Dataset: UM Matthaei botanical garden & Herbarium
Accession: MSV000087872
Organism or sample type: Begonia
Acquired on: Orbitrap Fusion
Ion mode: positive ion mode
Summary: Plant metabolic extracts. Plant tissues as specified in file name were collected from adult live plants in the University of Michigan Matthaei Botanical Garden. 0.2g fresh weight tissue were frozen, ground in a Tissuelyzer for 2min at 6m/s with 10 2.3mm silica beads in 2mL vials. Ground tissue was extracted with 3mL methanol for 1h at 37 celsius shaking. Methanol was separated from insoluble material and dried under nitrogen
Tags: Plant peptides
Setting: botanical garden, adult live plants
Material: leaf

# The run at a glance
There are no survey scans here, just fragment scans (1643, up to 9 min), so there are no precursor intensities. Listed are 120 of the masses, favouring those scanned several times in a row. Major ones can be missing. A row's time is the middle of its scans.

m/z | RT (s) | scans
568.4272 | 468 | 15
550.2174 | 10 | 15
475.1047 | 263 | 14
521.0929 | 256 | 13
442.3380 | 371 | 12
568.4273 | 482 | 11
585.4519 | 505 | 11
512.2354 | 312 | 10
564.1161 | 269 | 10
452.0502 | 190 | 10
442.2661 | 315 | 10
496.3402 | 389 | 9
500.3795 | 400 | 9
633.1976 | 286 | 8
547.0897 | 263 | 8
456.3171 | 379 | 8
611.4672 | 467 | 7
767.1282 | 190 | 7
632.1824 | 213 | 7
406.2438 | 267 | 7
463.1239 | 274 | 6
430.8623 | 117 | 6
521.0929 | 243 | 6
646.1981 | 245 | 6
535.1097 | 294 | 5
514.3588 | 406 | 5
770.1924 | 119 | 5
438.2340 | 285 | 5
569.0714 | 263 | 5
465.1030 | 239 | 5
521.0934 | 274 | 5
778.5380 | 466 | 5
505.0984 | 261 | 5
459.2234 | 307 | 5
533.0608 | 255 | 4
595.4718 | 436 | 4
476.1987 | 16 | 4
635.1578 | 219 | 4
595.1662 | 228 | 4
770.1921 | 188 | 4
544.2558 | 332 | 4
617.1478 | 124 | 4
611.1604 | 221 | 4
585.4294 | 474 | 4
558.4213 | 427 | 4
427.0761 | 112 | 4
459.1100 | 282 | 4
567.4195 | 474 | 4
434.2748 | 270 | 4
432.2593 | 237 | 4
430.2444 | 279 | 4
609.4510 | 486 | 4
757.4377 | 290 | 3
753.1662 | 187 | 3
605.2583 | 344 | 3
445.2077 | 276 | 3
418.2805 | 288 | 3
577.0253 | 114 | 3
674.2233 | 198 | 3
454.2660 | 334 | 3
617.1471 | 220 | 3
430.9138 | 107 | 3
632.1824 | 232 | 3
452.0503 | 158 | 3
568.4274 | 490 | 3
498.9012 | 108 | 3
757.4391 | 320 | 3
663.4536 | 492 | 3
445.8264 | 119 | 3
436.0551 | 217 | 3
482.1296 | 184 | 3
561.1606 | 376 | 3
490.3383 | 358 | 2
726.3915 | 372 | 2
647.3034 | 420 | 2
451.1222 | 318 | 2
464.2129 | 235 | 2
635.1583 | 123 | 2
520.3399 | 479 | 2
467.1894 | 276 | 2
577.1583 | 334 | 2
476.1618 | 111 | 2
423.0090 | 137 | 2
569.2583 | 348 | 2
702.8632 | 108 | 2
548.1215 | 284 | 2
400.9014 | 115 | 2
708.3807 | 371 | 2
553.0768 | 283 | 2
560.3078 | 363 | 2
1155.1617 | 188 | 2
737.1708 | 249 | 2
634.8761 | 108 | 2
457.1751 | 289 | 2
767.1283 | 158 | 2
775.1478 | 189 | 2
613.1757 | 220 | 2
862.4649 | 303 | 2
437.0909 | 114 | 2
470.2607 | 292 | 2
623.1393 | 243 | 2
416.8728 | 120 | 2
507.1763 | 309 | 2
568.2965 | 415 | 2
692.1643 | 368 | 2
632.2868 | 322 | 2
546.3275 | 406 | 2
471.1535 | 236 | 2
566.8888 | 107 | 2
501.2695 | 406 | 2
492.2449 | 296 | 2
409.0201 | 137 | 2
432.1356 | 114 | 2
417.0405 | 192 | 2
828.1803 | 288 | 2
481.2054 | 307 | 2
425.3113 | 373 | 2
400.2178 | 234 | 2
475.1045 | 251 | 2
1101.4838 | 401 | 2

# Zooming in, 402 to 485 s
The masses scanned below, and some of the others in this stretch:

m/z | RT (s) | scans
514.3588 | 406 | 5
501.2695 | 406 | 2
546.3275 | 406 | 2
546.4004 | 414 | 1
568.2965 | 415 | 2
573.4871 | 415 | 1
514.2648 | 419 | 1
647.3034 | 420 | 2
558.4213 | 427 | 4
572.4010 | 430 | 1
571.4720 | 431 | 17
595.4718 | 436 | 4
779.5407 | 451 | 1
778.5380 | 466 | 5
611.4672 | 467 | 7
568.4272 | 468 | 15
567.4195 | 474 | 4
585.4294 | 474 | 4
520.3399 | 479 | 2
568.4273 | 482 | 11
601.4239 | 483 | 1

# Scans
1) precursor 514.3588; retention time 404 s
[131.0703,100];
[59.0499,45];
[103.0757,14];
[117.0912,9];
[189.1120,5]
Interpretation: C24H52NO10+; most likely C24H48O10 as [M+NH4]+. No structure assigned.
Peaks:
- 59.0499 C3H7O+
- 103.0757 C5H11O2+
- 117.0912 C6H13O2+
- 131.0703 C6H11O3+
- 189.1120 C9H17O4+
Structure candidates for C24H48O10 [M+NH4]+, most likely first:
- CC(O)COC(C)COC(C)COC(C)COC(C)COC(C)COC(C)COC(C)C(=O)O (in silico) 0.16
- CC(O)COC(C)COC(C)COC(C)C(=O)OC(C)COC(C)COC(C)COC(C)CO 0.08
- CC(O)COC(C)COC(C)COC(C)COC(C)COC(C)COC(C)COCCC(=O)O 0.04
- none of these 0.72

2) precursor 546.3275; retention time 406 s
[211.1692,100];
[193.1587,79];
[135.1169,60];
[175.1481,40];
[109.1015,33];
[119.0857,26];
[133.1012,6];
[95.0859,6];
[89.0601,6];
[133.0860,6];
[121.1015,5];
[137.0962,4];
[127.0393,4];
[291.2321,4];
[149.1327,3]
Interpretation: Tentative composition C27H48NO10+. Another ion of the same compound would help confirm this.
Peaks:
- 89.0601 C4H9O2+
- 95.0859 C7H11+
- 109.1015 C8H13+
- 119.0857 C9H11+
- 121.1015 C9H13+
- 133.0860 C6H13O3+
- 133.1012 C10H13+
- 135.1169 C10H15+
- 137.0962 C9H13O+
- 175.1481 C13H19+
- 193.1587 C13H21O+
- 211.1692 C13H23O2+

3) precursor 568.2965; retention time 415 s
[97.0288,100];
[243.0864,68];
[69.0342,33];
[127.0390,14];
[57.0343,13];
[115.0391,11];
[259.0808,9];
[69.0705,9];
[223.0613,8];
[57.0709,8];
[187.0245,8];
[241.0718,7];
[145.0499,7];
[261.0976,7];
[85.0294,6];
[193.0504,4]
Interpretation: C25H46NO13+; most likely C25H42O13 as [M+NH4]+. No structure assigned.
Peaks:
- 57.0343 C3H5O+
- 57.0709 C4H9+
- 69.0342 C4H5O+
- 69.0705 C5H9+
- 85.0294 C4H5O2+
- 97.0288 C5H5O2+
- 115.0391 C5H7O3+
- 127.0390 C6H7O3+
- 145.0499 C6H9O4+
- 187.0245 C7H7O6+
- 223.0613 C11H11O5+
- 241.0718 C11H13O6+
- 243.0864 C11H15O6+
- 259.0808 C11H15O7+
- 261.0976 C11H17O7+

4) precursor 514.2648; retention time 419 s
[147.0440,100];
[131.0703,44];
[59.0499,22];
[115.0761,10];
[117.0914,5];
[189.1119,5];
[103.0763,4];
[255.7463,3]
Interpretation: Tentative composition C25H40NO10+.
Peaks:
- 59.0499 C3H7O+
- 115.0761 C6H11O2+
- 117.0914 C6H13O2+
- 131.0703 C6H11O3+
- 147.0440 C9H7O2+
- 189.1119 C9H17O4+

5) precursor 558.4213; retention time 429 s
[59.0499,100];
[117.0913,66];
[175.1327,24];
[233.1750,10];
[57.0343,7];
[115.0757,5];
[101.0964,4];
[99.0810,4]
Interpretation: PPG (9), CC(O)COC(C)COC(C)COC(C)COC(C)COC(C)COC(C)COC(C)COC(C)CO; C27H56O10, [M+NH4]+. No standard was run.
Peaks:
- 57.0343 C3H5O+
- 59.0499 C3H7O+
- 115.0757 C6H11O2+
- 117.0913 C6H13O2+
- 175.1327 C9H19O3+
- 233.1750 C12H25O4+
Structure candidates for C27H56O10 [M+NH4]+, most likely first:
- PPG (9), CC(O)COC(C)COC(C)COC(C)COC(C)COC(C)COC(C)COC(C)COC(C)CO 0.96
- none of these 0.04

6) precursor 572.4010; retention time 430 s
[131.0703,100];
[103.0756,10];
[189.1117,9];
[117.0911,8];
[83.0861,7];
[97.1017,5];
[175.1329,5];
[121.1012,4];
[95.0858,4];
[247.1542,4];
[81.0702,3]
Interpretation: C27H58NO11+; most likely C27H54O11 as [M+NH4]+. No structure assigned.
Peaks:
- 83.0861 C6H11+
- 97.1017 C7H13+
- 103.0756 C5H11O2+
- 117.0911 C6H13O2+
- 131.0703 C6H11O3+
- 175.1329 C9H19O3+
- 189.1117 C9H17O4+
Structure candidates for C27H54O11 [M+NH4]+, most likely first:
- CC(O)COC(C)COC(C)COC(C)COC(C)COC(C)COC(C)COC(C)COC(C)C(=O)O (in silico) 0.12
- CC(O)COC(C)COC(C)COC(C)COC(C)COC(C)COC(C)COC(C)COCCC(=O)O 0.05
- CC(O)COC(C)COC(C)COC(C)C(=O)OC(C)COC(C)COC(C)COC(C)COC(C)CO 0.05
- none of these 0.78

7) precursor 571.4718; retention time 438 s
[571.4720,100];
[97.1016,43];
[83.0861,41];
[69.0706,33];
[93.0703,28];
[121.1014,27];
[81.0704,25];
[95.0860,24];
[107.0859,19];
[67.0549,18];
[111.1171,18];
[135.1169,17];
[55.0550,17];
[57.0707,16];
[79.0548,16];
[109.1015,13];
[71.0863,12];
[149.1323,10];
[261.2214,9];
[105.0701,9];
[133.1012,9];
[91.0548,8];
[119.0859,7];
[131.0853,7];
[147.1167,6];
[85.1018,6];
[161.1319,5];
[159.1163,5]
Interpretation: The ion is C37H63O4+. Class: Glycerolipids.
Peaks:
- 55.0550 C4H7+
- 57.0707 C4H9+
- 67.0549 C5H7+
- 69.0706 C5H9+
- 71.0863 C5H11+
- 79.0548 C6H7+
- 81.0704 C6H9+
- 83.0861 C6H11+
- 85.1018 C6H13+
- 91.0548 C7H7+
- 93.0703 C7H9+
- 95.0860 C7H11+
- 97.1016 C7H13+
- 105.0701 C8H9+
- 107.0859 C8H11+
- 109.1015 C8H13+
- 111.1171 C8H15+
- 119.0859 C9H11+
- 121.1014 C9H13+
- 131.0853 C10H11+
- 133.1012 C10H13+
- 135.1169 C10H15+
- 147.1167 C11H15+
- 149.1323 C11H17+
- 159.1163 C12H15+
- 161.1319 C12H17+
- 261.2214 C18H29O+
- 571.4720 precursor

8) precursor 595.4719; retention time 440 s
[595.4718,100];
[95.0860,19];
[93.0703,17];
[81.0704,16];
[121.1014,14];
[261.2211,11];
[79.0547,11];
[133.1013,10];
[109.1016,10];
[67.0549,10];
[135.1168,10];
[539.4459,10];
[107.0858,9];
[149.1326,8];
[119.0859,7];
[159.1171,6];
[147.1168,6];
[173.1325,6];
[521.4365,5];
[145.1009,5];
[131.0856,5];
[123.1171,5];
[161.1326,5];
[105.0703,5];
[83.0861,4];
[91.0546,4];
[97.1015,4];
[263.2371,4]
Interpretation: The ion is C39H63O4+. Class: Glycerolipids.
Peaks:
- 67.0549 C5H7+
- 79.0547 C6H7+
- 81.0704 C6H9+
- 83.0861 C6H11+
- 91.0546 C7H7+
- 93.0703 C7H9+
- 95.0860 C7H11+
- 97.1015 C7H13+
- 105.0703 C8H9+
- 107.0858 C8H11+
- 109.1016 C8H13+
- 119.0859 C9H11+
- 121.1014 C9H13+
- 123.1171 C9H15+
- 131.0856 C10H11+
- 133.1013 C10H13+
- 135.1168 C10H15+
- 145.1009 C11H13+
- 147.1168 C11H15+
- 149.1326 C11H17+
- 159.1171 C12H15+
- 161.1326 C12H17+
- 173.1325 C13H17+
- 261.2211 C18H29O+
- 263.2371 C18H31O+
- 521.4365 C36H57O2+ (C3H6O2 lost)
- 539.4459 C36H59O3+ (C3H4O lost)
- 595.4718 precursor

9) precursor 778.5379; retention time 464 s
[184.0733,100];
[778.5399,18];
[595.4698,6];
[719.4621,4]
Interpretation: Lipid PC 36:6 (C44H76NO8P, [M+H]+); chains and positions are not fixed.
Peaks:
- 184.0733 C5H15NO4P+
- 595.4698 C32H68O7P+
- 778.5399 precursor

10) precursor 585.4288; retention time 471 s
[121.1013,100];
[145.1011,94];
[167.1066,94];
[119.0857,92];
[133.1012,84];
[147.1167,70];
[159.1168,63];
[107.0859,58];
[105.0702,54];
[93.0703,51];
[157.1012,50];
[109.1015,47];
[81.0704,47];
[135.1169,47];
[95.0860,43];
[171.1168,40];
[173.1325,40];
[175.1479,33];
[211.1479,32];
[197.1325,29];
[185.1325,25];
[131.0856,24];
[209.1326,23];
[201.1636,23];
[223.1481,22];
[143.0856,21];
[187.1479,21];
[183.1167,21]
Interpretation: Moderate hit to Antheraxanthin, CC(C=CC=C(C)C=CC1=C(C)CC(O)CC1(C)C)=CC=CC=C(C)C=CC=C(C)C=CC12OC1(C)CC(O)CC2(C)C; C40H56O3 as [M+H]+. The formula is firmer than the structure. Belongs to Lipids and lipid-like molecules > Prenol lipids.
Peaks:
- 93.0703 C7H9+
- 95.0860 C7H11+
- 105.0702 C8H9+
- 107.0859 C8H11+
- 109.1015 C8H13+
- 119.0857 C9H11+
- 121.1013 C9H13+
- 131.0856 C10H11+
- 133.1012 C10H13+
- 135.1169 C10H15+
- 143.0856 C11H11+
- 145.1011 C11H13+
- 147.1167 C11H15+
- 157.1012 C12H13+
- 159.1168 C12H15+
- 171.1168 C13H15+
- 173.1325 C13H17+
- 175.1479 C13H19+
- 183.1167 C14H15+
- 185.1325 C14H17+
- 187.1479 C14H19+
- 197.1325 C15H17+
- 201.1636 C15H21+
- 209.1326 C16H17+
- 211.1479 C16H19+
- 223.1481 C17H19+

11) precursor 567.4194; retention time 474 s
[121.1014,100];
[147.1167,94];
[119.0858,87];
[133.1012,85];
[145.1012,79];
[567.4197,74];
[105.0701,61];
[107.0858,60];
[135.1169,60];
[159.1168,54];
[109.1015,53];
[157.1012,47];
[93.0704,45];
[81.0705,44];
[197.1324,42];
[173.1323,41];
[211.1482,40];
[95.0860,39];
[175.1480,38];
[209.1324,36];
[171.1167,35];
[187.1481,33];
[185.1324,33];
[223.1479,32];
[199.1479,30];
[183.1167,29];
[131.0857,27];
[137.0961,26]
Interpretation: Appears at about the same time as scan 10, and the two masses fit one molecule, C40H56O3, as [M+H]+ there and [M+H-H2O]+ here. So this ion is probably C40H55O2+.
Peaks:
- 81.0705 C6H9+
- 93.0704 C7H9+
- 95.0860 C7H11+
- 105.0701 C8H9+
- 107.0858 C8H11+
- 109.1015 C8H13+
- 119.0858 C9H11+
- 121.1014 C9H13+
- 131.0857 C10H11+
- 133.1012 C10H13+
- 135.1169 C10H15+
- 137.0961 C9H13O+
- 145.1012 C11H13+
- 147.1167 C11H15+
- 157.1012 C12H13+
- 159.1168 C12H15+
- 171.1167 C13H15+
- 173.1323 C13H17+
- 175.1480 C13H19+
- 183.1167 C14H15+
- 185.1324 C14H17+
- 187.1481 C14H19+
- 197.1324 C15H17+
- 199.1479 C15H19+
- 209.1324 C16H17+
- 211.1482 C16H19+
- 223.1479 C17H19+
- 567.4197 precursor
Structure candidates for C40H54O2 [M+H]+, most likely first:
- Diatoxanthin, CC(C#CC1=C(C)CC(O)CC1(C)C)=CC=CC(C)=CC=CC=C(C)C=CC=C(C)C=CC1=C(C)CC(O)CC1(C)C 0.11
- none of these 0.89

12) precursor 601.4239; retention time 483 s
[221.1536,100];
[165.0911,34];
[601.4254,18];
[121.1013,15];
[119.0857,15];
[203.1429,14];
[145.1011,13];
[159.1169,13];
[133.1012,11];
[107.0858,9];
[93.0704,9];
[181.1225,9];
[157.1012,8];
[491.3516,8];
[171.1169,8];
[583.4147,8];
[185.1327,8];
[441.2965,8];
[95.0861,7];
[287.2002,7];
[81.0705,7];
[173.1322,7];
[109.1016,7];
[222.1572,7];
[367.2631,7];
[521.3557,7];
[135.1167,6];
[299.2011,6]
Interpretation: The ion is C40H57O4+. Class: Prenol lipids.
Peaks:
- 81.0705 C6H9+
- 93.0704 C7H9+
- 95.0861 C7H11+
- 107.0858 C8H11+
- 109.1016 C8H13+
- 119.0857 C9H11+
- 121.1013 C9H13+
- 133.1012 C10H13+
- 135.1167 C10H15+
- 145.1011 C11H13+
- 157.1012 C12H13+
- 159.1169 C12H15+
- 165.0911 C10H13O2+
- 171.1169 C13H15+
- 173.1322 C13H17+
- 181.1225 C11H17O2+
- 185.1327 C14H17+
- 203.1429 C14H19O+
- 221.1536 C14H21O2+
- 287.2002 C19H27O2+
- 299.2011 C20H27O2+
- 367.2631 C25H35O2+
- 491.3516 C33H47O3+
- 583.4147 C40H55O3+ (H2O lost)
- 601.4254 precursor

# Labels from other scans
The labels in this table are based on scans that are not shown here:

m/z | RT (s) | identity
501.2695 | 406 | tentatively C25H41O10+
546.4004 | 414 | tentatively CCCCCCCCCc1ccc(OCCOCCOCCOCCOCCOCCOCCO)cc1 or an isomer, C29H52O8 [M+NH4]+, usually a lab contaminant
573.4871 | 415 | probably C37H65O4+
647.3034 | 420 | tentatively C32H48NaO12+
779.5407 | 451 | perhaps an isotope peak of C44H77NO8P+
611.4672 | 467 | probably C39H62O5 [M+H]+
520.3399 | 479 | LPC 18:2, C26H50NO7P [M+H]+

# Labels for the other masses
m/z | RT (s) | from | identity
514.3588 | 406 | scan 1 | probably C24H48O10 [M+NH4]+
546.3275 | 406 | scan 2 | tentatively C27H48NO10+
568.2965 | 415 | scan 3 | probably C25H42O13 [M+NH4]+
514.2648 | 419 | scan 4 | tentatively C25H40NO10+
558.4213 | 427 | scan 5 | PPG (9), C27H56O10 [M+NH4]+, usually a lab contaminant
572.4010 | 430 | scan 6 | probably C27H54O11 [M+NH4]+
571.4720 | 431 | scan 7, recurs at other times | C37H63O4+ (perhaps background, or a peak's tail)
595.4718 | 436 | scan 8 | C39H63O4+
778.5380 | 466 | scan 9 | PC 36:6, C44H76NO8P [M+H]+
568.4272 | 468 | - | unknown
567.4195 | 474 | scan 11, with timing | probably [M+H-H2O]+ of the molecule that gives 585.4294 (tentatively Antheraxanthin or an isomer)
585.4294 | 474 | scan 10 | tentatively Antheraxanthin or an isomer, C40H56O3 [M+H]+
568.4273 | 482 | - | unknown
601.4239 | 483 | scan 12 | C40H57O4+

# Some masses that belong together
- At 474 s, 2 masses probably come from one molecule, tentatively Antheraxanthin or an isomer (C40H56O3): 585.4294 [M+H]+ and 567.4195 [M+H-H2O]+.